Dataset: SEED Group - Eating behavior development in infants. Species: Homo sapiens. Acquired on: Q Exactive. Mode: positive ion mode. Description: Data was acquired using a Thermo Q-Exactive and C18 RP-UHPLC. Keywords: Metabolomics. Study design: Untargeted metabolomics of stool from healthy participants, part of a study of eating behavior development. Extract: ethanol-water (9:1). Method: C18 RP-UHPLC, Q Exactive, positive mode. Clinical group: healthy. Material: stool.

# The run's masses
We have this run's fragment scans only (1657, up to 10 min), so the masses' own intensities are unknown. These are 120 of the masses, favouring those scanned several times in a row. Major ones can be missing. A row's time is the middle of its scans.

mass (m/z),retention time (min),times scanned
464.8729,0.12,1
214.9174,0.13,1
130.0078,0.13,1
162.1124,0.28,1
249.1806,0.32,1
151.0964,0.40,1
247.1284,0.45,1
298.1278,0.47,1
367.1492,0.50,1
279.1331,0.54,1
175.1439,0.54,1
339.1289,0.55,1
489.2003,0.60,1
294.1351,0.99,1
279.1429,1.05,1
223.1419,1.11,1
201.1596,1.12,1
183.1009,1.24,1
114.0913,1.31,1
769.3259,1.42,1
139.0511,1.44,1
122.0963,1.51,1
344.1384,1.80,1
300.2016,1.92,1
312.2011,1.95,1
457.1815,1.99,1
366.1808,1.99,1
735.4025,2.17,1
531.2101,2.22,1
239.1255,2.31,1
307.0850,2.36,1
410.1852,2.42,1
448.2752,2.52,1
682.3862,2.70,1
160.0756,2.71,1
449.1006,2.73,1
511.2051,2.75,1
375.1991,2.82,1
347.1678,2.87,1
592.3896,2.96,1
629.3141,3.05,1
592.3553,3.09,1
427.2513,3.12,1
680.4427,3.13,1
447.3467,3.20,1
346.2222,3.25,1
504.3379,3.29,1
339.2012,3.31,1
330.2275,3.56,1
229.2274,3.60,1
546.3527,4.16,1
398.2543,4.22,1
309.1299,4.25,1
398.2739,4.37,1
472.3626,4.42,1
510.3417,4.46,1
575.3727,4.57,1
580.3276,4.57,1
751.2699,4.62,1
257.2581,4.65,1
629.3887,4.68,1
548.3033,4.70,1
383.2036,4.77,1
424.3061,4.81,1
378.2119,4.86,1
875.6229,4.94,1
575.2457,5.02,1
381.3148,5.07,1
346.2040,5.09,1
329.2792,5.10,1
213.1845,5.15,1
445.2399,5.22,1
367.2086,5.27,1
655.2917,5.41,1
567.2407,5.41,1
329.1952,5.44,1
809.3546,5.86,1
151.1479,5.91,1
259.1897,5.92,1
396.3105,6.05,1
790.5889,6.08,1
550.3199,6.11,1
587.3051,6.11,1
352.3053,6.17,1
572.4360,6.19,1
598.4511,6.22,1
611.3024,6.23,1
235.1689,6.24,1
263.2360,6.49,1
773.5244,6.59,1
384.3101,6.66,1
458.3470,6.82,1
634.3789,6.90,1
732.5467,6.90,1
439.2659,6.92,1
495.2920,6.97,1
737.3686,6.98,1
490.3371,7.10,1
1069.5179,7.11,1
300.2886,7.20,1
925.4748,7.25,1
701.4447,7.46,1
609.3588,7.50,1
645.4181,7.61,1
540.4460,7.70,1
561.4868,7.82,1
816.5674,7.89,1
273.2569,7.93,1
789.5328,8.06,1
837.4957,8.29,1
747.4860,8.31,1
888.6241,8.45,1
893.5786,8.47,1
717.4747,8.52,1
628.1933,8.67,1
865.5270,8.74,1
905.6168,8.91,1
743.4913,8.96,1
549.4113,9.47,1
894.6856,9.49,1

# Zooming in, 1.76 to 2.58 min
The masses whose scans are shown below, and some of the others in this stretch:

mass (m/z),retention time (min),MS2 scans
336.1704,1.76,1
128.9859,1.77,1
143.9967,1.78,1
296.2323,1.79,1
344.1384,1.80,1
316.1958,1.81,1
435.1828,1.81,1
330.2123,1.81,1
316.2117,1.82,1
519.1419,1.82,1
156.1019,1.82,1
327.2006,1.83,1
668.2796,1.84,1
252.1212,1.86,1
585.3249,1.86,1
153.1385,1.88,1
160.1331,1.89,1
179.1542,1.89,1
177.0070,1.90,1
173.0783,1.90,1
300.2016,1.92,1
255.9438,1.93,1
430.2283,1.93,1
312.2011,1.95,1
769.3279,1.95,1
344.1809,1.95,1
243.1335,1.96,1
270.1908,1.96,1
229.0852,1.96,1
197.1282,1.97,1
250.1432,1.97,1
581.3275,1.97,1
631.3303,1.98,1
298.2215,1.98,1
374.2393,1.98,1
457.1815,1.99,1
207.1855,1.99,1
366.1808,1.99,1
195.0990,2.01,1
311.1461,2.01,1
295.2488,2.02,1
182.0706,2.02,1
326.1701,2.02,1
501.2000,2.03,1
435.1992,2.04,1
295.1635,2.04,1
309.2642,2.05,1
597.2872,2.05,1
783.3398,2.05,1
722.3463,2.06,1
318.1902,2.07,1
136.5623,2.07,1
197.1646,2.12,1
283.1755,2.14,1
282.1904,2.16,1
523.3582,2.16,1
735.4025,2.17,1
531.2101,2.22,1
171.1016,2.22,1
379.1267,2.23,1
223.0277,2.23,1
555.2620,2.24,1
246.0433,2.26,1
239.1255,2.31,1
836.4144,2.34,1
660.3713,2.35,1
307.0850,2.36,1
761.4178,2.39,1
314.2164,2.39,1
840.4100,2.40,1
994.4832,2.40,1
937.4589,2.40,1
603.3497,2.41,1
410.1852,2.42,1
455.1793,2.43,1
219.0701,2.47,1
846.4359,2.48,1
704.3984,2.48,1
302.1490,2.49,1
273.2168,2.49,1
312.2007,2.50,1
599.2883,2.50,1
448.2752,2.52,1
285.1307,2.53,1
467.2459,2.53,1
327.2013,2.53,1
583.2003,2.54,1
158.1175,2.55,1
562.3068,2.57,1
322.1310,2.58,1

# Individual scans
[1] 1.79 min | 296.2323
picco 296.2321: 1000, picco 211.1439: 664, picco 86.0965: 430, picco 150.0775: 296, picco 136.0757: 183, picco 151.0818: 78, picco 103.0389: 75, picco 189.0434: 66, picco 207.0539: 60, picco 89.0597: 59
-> Small ions: 136.0757 C8H10NO+, 89.0597 C4H9O2+, 86.0965 C5H12N+.

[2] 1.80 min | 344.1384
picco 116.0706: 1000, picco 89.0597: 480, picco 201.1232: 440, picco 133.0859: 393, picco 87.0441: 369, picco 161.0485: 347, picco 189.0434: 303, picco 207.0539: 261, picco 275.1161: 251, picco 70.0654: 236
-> Small ions: 116.0706 C5H10NO2+, 89.0597 C4H9O2+, 87.0441 C4H7O2+, 70.0654 C4H8N+.

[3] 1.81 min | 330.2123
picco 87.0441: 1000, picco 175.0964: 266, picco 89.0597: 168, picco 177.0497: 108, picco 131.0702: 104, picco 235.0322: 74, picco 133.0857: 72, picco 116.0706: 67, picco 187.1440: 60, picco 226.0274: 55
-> The ion is C13H32NO8+. This ion alone may not settle the call. Estimated probability 0.91.
Peaks:
- 175.0964: C8H15O4+
- 131.0702: C6H11O3+
- 116.0706: C5H10NO2+
- 89.0597: C4H9O2+
- 87.0441: C4H7O2+

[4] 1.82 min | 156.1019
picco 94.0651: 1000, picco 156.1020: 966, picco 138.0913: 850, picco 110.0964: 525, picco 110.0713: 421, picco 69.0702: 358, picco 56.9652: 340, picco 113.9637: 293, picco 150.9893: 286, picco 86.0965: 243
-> The ion is C8H14NO2+. Estimated probability 0.99.
Structure candidates for C8H13NO2 [M+H]+, most likely first:
- 7% Retronecine, OCC1=CCN2CCC(O)C12
- 5% 2,2,6-trimethyl-1-oxido-3,4-dihydropyridin-1-ium-5-one, CC1=[N+]([O-])C(C)(C)CCC1=O
- 88% something else
Peaks:
- 156.1020: C8H14NO2+ (precursor)
- 138.0913: C8H12NO+ (H2O lost)
- 110.0964: C7H12N+ (CH2O2 lost)
- 94.0651: C6H8N+ (C2H6O2 lost)
- 86.0965: C5H12N+ (C3H2O2 lost)
- 69.0702: C5H9+ (C3H5NO2 lost)

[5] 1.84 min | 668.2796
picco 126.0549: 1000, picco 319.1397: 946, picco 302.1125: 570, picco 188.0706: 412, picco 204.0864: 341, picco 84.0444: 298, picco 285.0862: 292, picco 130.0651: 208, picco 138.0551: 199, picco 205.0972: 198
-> C29H42N5O13+; most likely C29H41N5O13 as [M+H]+. No structure assigned. Estimated probability 0.92.
Peaks:
- 302.1125: C15H16N3O4+
- 285.0862: C15H13N2O4+
- 205.0972: C11H13N2O2+
- 204.0864: C8H14NO5+
- 188.0706: C11H10NO2+
- 138.0551: C7H8NO2+
- 130.0651: C9H8N+
- 126.0549: C6H8NO2+
- 84.0444: C4H6NO+

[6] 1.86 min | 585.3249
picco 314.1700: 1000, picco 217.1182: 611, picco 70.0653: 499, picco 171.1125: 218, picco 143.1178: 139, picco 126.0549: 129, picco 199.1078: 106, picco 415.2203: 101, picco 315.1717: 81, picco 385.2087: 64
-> C26H45N6O9+; most likely C26H44N6O9 as [M+H]+. No structure assigned. Estimated probability 0.99. Likely class: Polypeptides.
Peaks:
- 385.2087: C17H29N4O6+
- 314.1700: C14H24N3O5+
- 217.1182: C9H17N2O4+
- 199.1078: C9H15N2O3+
- 171.1125: C8H15N2O2+
- 143.1178: C7H15N2O+
- 126.0549: C6H8NO2+
- 70.0653: C4H8N+

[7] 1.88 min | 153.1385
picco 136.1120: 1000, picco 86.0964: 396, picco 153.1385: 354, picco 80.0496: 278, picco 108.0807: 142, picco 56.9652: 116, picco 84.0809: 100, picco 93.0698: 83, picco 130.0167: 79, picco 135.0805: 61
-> The ion is C9H17N2+. Estimated probability 1.00.
Peaks:
- 153.1385: C9H17N2+ (precursor)
- 136.1120: C9H14N+ (NH3 lost)
- 108.0807: C7H10N+ (C2H7N lost)
- 93.0698: C7H9+ (C2H8N2 lost)
- 86.0964: C5H12N+ (C4H5N lost)
- 84.0809: C5H10N+ (C4H7N lost)
- 80.0496: C5H6N+ (C4H11N lost)

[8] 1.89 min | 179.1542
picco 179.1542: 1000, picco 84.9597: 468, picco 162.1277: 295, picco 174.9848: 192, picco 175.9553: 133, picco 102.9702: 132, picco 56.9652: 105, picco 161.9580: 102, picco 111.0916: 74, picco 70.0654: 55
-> Ion formula probably C11H19N2+. This ion alone may not settle the call.

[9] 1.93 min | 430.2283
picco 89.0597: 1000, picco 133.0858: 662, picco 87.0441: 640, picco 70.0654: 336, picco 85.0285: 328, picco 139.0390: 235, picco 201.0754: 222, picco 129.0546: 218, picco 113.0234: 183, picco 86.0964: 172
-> The ion is C17H36NO11+. Estimated probability 0.95.
Peaks:
- 201.0754: C9H13O5+
- 139.0390: C7H7O3+
- 129.0546: C6H9O3+
- 113.0234: C5H5O3+
- 89.0597: C4H9O2+
- 87.0441: C4H7O2+
- 85.0285: C4H5O2+

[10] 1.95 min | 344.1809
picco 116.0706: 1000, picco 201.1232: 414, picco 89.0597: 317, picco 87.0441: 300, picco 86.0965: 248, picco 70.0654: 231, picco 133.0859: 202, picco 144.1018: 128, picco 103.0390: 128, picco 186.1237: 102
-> C15H26N3O6+; most likely C15H25N3O6 as [M+H]+. No structure assigned. Estimated probability 0.98. Likely class: Carboxylic acids and derivatives.
Structure candidates for C15H25N3O6 [M+H]+, most likely first:
- 6% Asp-Leu-Pro, CC(C)CC(NC(=O)C(N)CC(=O)O)C(=O)N1CCCC1C(=O)O
- 5% Asp-Ile-Pro, CCC(C)C(NC(=O)C(N)CC(=O)O)C(=O)N1CCCC1C(=O)O
- 89% something else
Peaks:
- 201.1232: C9H17N2O3+
- 186.1237: C8H16N3O2+
- 144.1018: C7H14NO2+
- 116.0706: C5H10NO2+
- 103.0390: C4H7O3+
- 89.0597: C4H9O2+
- 87.0441: C4H7O2+
- 86.0965: C5H12N+
- 70.0654: C4H8N+

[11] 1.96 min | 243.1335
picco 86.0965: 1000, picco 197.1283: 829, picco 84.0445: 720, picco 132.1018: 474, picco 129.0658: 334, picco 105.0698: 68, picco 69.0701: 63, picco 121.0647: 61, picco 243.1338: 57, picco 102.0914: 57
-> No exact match. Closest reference: Pyroglutamylvaline, CC(C)C(NC(=O)C1CCC(=O)N1)C(=O)O ([M+H]+ 229.1183), shifted by +14.0157 (+CH2). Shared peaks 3, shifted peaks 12. Likely C11H18N2O4, observed as [M+H]+. Most simply one more CH2 (methylated form or homolog), position undetermined. The scaffold is a hypothesis.
Peaks:
- 243.1338: C11H19N2O4+ (precursor)
- 197.1283: C10H17N2O2+ (CH2O2 lost)
- 132.1018: C6H14NO2+
- 129.0658: C5H9N2O2+
- 86.0965: C5H12N+
- 84.0445: C4H6NO+
- 69.0701: C5H9+

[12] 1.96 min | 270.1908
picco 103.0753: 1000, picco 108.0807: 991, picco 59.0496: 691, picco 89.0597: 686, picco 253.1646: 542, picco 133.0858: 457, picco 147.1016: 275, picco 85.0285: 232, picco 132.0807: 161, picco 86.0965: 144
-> The ion is C11H28NO6+. Estimated probability 1.00. Likely class: Organooxygen compounds.
Peaks:
- 253.1646: C11H25O6+ (NH3 lost)
- 147.1016: C7H15O3+
- 103.0753: C5H11O2+
- 89.0597: C4H9O2+
- 85.0285: C4H5O2+
- 59.0496: C3H7O+

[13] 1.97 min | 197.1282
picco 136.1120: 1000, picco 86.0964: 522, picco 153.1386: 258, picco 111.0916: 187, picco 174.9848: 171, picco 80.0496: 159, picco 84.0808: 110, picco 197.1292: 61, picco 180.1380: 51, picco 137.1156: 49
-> Ion formula probably C10H17N2O2+. Possibly formed in the source. Estimated probability 0.71.
Peaks:
- 197.1292: C10H17N2O2+ (precursor)
- 153.1386: C9H17N2+ (CO2 lost)
- 136.1120: C9H14N+ (CH3NO2 lost)
- 111.0916: C6H11N2+ (C4H6O2 lost)
- 86.0964: C5H12N+
- 84.0808: C5H10N+
- 80.0496: C5H6N+

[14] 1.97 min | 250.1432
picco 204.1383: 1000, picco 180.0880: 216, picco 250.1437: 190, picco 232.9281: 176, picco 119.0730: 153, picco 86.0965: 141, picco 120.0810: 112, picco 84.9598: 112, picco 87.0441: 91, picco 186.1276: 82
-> The ion is C14H20NO3+. Estimated probability 0.99.
Peaks:
- 250.1437: C14H20NO3+ (precursor)
- 204.1383: C13H18NO+ (CH2O2 lost)
- 186.1276: C13H16N+ (CH2O2 + H2O lost)
- 120.0810: C8H10N+
- 119.0730: C8H9N+•
- 87.0441: C4H7O2+
- 86.0965: C5H12N+

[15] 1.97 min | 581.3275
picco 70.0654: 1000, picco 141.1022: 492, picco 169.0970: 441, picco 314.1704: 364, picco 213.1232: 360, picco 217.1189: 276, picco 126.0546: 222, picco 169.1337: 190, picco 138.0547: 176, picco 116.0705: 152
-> C27H45N6O8+; most likely C27H44N6O8 as [M+H]+. No structure assigned. Estimated probability 0.98. Likely class: Polypeptides.
Structure candidates for C27H44N6O8 [M+H]+, most likely first:
- 15% CC(N)C(=O)N1CCCC1C(=O)N1CCCC1C(=O)NC(C(=O)NC(C(=O)N1CCCC1C(=O)O)C(C)O)C(C)C (in silico)
- 85% something else
Peaks:
- 314.1704: C14H24N3O5+
- 213.1232: C10H17N2O3+
- 169.1337: C9H17N2O+
- 169.0970: C8H13N2O2+
- 141.1022: C7H13N2O+
- 138.0547: C7H8NO2+
- 126.0546: C6H8NO2+
- 116.0705: C5H10NO2+
- 70.0654: C4H8N+

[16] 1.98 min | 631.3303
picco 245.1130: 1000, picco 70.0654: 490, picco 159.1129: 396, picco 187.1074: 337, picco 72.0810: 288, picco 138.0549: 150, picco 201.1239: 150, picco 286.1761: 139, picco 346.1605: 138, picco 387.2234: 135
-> C27H47N6O11+; most likely C27H46N6O11 as [M+H]+. No structure assigned. Estimated probability 0.98.
Peaks:
- 286.1761: C13H24N3O4+
- 245.1130: C10H17N2O5+
- 201.1239: C9H17N2O3+
- 187.1074: C8H15N2O3+
- 159.1129: C7H15N2O2+
- 138.0549: C7H8NO2+
- 72.0810: C4H10N+
- 70.0654: C4H8N+

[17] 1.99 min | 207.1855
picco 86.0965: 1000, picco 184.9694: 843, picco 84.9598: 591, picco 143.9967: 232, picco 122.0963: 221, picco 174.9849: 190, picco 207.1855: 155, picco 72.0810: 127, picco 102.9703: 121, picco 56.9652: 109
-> C13H23N2+; most likely C13H22N2 as [M+H]+. No structure assigned. Some main peaks are unassigned, so the spectrum may be mixed.

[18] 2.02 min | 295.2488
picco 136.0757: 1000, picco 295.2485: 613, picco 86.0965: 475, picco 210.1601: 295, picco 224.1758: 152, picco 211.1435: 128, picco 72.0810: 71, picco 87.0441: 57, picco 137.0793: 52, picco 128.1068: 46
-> Small ions: 136.0757 C8H10NO+, 87.0441 C4H7O2+, 86.0965 C5H12N+, 72.0810 C4H10N+.

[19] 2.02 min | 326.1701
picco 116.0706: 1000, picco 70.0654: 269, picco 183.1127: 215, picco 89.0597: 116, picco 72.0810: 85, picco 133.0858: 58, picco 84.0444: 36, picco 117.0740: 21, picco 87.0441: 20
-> Appears at about the same time as scan 10, and the two masses fit one molecule, C15H25N3O6, as [M+H]+ there and [M+H-H2O]+ here. So this ion is probably C15H24N3O5+.
Structure candidates, most likely first:
- 17% CC(C)C(NC(=O)C1CCC(=O)N1)C(=O)N1CCCC1C(=O)O as [M+H]+ (in silico)
- 8% Glu-Val-Pro, CC(C)C(NC(=O)C(N)CCC(=O)O)C(=O)N1CCCC1C(=O)O as [M+H-H2O]+
- 75% something else
Peaks:
- 183.1127: C9H15N2O2+
- 116.0706: C5H10NO2+
- 89.0597: C4H9O2+
- 72.0810: C4H10N+
- 70.0654: C4H8N+

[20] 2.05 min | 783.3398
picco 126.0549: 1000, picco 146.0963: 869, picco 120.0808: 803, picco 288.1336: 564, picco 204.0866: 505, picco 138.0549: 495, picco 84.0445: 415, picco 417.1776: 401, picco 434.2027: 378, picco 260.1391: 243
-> Small ions: 146.0963 C10H12N+, 138.0549 C7H8NO2+, 126.0549 C6H8NO2+, 120.0808 C8H10N+, 84.0445 C4H6NO+.

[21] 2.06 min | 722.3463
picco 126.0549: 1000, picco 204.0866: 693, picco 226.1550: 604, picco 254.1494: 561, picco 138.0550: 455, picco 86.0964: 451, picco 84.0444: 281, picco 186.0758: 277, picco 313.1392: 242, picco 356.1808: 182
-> Small ions: 138.0550 C7H8NO2+, 126.0549 C6H8NO2+, 86.0964 C5H12N+, 84.0444 C4H6NO+.

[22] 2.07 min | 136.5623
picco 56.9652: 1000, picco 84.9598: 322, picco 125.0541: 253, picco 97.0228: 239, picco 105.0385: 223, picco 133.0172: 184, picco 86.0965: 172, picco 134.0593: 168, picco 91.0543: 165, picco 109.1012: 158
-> No annotation.

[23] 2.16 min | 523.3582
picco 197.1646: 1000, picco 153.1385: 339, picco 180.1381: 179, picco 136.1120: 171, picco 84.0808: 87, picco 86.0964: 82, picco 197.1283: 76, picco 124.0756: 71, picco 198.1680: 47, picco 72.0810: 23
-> Formula candidates: C25H51N2O9+, score 0.49. Small ions: 153.1385 C9H17N2+, 136.1120 C9H14N+, 86.0964 C5H12N+, 84.0808 C5H10N+.

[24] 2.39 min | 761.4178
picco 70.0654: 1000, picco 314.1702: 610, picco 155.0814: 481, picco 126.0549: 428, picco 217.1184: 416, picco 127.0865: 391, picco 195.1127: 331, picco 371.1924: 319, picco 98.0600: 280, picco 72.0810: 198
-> Small ions: 155.0814 C7H11N2O2+, 127.0865 C6H11N2O+, 126.0549 C6H8NO2+, 98.0600 C5H8NO+, 72.0810 C4H10N+, 70.0654 C4H8N+.

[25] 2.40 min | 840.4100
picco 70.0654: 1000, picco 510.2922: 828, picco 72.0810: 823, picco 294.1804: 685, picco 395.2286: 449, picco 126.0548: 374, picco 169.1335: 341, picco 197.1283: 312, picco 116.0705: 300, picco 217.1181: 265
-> Small ions: 169.1335 C9H17N2O+, 116.0705 C5H10NO2+, 72.0810 C4H10N+, 70.0654 C4H8N+.

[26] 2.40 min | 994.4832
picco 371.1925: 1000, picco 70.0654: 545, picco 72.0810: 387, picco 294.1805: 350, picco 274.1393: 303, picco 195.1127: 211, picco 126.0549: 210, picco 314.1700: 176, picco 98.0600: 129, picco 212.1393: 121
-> Small ions: 126.0549 C6H8NO2+, 98.0600 C5H8NO+, 72.0810 C4H10N+, 70.0654 C4H8N+.

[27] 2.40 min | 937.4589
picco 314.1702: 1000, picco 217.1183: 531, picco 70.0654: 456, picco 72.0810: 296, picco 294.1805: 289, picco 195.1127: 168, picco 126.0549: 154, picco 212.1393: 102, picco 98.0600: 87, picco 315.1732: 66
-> Small ions: 126.0549 C6H8NO2+, 72.0810 C4H10N+, 70.0654 C4H8N+.

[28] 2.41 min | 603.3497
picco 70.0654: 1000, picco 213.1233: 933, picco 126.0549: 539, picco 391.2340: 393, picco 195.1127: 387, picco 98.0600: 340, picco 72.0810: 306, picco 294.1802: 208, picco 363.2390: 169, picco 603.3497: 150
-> [M+H]+ of C30H46N6O7; probably CC(C)C(N)C(=O)N1CCCC1C(=O)N1CCCC1C(=O)N1CCCC1C(=O)N1CCCC1C(=O)N1CCCC1C(=O)O or a near isomer. Estimated probability 0.74. Likely class: Polypeptides.
Peaks:
- 603.3497: C30H47N6O7+ (precursor)
- 391.2340: C20H31N4O4+
- 294.1802: C15H24N3O3+
- 213.1233: C10H17N2O3+
- 195.1127: C10H15N2O2+
- 126.0549: C6H8NO2+
- 98.0600: C5H8NO+
- 72.0810: C4H10N+
- 70.0654: C4H8N+

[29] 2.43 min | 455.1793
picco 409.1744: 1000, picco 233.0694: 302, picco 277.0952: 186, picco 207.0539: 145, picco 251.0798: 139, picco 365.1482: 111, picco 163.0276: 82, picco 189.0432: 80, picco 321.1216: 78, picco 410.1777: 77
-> Reads as metal adduct ion. Estimated probability 0.56.

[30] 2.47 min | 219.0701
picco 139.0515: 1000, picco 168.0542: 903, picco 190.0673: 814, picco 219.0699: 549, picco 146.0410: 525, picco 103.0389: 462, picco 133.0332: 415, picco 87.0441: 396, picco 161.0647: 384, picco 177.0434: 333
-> Small ions: 103.0389 C4H7O3+, 87.0441 C4H7O2+.

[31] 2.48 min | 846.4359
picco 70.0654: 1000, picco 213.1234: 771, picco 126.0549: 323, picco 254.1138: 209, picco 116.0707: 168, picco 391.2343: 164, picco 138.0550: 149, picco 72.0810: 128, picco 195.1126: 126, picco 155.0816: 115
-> Small ions: 155.0816 C7H11N2O2+, 138.0550 C7H8NO2+, 126.0549 C6H8NO2+, 116.0707 C5H10NO2+, 72.0810 C4H10N+, 70.0654 C4H8N+.

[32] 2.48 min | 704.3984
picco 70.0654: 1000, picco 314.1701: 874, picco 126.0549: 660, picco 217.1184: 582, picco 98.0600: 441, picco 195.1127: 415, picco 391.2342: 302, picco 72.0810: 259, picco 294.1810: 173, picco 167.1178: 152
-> Small ions: 126.0549 C6H8NO2+, 98.0600 C5H8NO+, 72.0810 C4H10N+, 70.0654 C4H8N+.

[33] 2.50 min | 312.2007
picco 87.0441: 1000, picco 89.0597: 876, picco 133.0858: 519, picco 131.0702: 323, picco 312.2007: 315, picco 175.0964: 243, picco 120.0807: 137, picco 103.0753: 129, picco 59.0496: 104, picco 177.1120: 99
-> C13H30NO7+; most likely C13H26O7 as [M+NH4]+. No structure assigned. Estimated probability 0.80.
Structure candidates for C13H26O7 [M+NH4]+, most likely first:
- 29% COCCOCCOCCOCCOCCC(=O)OC
- 4% OCCOCCOCCOCCOCCOCC1CO1
- 4% COCCOCCOCCOCCOCCOCC=O
- 63% something else
Peaks:
- 312.2007: C13H30NO7+ (precursor)
- 177.1120: C8H17O4+
- 131.0702: C6H11O3+
- 103.0753: C5H11O2+
- 89.0597: C4H9O2+
- 87.0441: C4H7O2+
- 59.0496: C3H7O+

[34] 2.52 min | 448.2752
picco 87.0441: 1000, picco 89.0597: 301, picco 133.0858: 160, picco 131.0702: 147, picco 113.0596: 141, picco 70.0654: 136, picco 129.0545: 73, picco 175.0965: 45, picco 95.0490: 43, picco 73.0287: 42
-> Ion formula probably C18H42NO11+. Estimated probability 0.66.
Peaks:
- 175.0965: C8H15O4+
- 131.0702: C6H11O3+
- 129.0545: C6H9O3+
- 113.0596: C6H9O2+
- 95.0490: C6H7O+
- 89.0597: C4H9O2+
- 87.0441: C4H7O2+
- 73.0287: C3H5O2+

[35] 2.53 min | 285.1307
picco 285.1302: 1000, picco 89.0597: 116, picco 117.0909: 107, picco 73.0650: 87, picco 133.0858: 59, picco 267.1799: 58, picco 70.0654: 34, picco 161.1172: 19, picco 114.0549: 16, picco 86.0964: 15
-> Small ions: 161.1172 C8H17O3+, 114.0549 C5H8NO2+, 89.0597 C4H9O2+, 86.0964 C5H12N+, 73.0650 C4H9O+, 70.0654 C4H8N+.

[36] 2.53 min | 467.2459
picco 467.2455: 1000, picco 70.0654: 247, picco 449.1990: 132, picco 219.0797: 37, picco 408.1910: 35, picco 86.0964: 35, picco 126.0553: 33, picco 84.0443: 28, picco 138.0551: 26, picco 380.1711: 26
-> Small ions: 138.0551 C7H8NO2+, 126.0553 C6H8NO2+, 86.0964 C5H12N+, 84.0443 C4H6NO+, 70.0654 C4H8N+.

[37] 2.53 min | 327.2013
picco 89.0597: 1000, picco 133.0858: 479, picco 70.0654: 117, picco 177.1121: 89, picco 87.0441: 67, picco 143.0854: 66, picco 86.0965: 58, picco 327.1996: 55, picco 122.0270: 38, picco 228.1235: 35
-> Small ions: 89.0597 C4H9O2+, 87.0441 C4H7O2+, 86.0965 C5H12N+, 70.0654 C4H8N+.

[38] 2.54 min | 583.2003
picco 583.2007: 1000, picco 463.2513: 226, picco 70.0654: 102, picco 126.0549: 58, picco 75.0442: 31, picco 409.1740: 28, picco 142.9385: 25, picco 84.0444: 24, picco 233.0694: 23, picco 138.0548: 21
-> Ion formula probably C23H36KN4O11+. This ion alone may not settle the call. Estimated probability 0.50.
Peaks:
- 583.2007: C23H36KN4O11+ (precursor)
- 409.1740: C18H30KN2O6+
- 233.0694: C10H14KN2O2+
- 142.9385: C2KO5+
- 138.0548: C7H8NO2+
- 126.0549: C6H8NO2+
- 84.0444: C4H6NO+
- 75.0442: C3H7O2+
- 70.0654: C4H8N+

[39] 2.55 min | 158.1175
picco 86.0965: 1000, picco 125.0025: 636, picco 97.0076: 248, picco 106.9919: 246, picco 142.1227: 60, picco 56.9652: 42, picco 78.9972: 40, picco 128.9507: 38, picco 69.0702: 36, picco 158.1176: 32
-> The ion is C8H16NO2+. A better scan would help confirm this. Some main peaks are unassigned, so the spectrum may be mixed.

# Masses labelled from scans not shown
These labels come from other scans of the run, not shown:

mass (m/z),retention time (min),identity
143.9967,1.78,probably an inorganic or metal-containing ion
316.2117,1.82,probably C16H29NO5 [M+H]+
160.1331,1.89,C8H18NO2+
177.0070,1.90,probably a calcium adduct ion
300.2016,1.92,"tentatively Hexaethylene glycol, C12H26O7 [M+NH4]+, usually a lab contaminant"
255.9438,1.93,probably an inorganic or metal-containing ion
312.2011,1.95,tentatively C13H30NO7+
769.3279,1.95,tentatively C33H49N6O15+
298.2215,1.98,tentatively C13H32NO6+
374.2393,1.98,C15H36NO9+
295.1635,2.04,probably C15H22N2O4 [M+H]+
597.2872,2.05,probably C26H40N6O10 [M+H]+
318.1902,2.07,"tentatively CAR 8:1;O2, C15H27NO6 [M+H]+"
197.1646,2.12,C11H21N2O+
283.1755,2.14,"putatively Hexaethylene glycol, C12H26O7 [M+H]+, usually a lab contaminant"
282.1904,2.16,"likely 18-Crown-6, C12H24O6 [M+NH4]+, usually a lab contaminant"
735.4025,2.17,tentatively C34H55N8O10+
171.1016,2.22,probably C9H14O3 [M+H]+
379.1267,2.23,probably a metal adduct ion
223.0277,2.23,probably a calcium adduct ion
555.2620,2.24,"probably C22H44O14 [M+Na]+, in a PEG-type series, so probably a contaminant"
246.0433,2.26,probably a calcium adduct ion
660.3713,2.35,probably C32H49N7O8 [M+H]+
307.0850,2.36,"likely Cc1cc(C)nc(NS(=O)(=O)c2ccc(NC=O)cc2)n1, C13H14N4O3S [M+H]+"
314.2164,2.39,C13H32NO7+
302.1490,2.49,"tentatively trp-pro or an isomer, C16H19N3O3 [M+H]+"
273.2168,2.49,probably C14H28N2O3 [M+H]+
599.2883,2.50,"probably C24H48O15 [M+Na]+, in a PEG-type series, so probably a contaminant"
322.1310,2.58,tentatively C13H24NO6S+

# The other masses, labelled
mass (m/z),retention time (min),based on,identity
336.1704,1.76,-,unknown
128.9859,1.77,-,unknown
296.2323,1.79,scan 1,unknown
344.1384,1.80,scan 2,unknown
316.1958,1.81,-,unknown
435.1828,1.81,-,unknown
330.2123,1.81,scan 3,probably C13H32NO8+
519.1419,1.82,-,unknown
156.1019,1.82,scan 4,C8H14NO2+
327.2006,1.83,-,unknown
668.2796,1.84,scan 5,probably C29H41N5O13 [M+H]+
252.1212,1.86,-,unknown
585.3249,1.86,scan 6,probably C26H44N6O9 [M+H]+
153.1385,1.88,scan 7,C9H17N2+
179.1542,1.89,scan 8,tentatively C11H19N2+
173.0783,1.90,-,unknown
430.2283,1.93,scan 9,C17H36NO11+
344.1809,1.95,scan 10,probably C15H25N3O6 [M+H]+
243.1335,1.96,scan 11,probably C11H18N2O4 [M+H]+
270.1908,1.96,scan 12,C11H28NO6+
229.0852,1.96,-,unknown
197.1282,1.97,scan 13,tentatively C10H17N2O2+
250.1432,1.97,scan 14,C14H20NO3+
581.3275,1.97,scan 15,probably C27H44N6O8 [M+H]+
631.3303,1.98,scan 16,probably C27H46N6O11 [M+H]+
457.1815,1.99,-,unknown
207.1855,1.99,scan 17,probably C13H22N2 [M+H]+ (the spectrum may be mixed)
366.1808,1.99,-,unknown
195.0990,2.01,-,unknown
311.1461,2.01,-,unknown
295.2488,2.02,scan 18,unknown
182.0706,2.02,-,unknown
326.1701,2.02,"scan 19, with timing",probably [M+H-H2O]+ of the molecule that gives 344.1809 (C15H25N3O6)
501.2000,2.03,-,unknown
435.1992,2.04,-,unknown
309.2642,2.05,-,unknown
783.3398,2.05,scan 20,unknown
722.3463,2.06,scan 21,unknown
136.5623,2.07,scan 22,unknown
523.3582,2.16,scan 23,unknown
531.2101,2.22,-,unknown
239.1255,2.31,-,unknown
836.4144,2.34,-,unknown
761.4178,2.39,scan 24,unknown
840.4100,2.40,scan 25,unknown
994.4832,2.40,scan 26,unknown
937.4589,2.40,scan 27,unknown
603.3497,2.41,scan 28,"likely CC(C)C(N)C(=O)N1CCCC1C(=O)N1CCCC1C(=O)N1CCCC1C(=O)N1CCCC1C(=O)N1CCCC1C(=O)O or an isomer, C30H46N6O7 [M+H]+"
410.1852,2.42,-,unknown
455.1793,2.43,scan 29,probably a metal adduct ion
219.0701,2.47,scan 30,unknown
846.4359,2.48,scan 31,unknown
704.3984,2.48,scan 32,unknown
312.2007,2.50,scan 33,probably C13H26O7 [M+NH4]+
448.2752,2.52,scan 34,tentatively C18H42NO11+
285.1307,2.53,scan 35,unknown
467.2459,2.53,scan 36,unknown
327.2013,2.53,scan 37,unknown
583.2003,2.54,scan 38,tentatively C23H36KN4O11+
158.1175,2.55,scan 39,probably C8H16NO2+ (the spectrum may be mixed)
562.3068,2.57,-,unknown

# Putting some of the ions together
- At 1.95 min, 2 masses probably come from one molecule, C15H25N3O6: 344.1809 [M+H]+ and 326.1701 [M+H-H2O]+.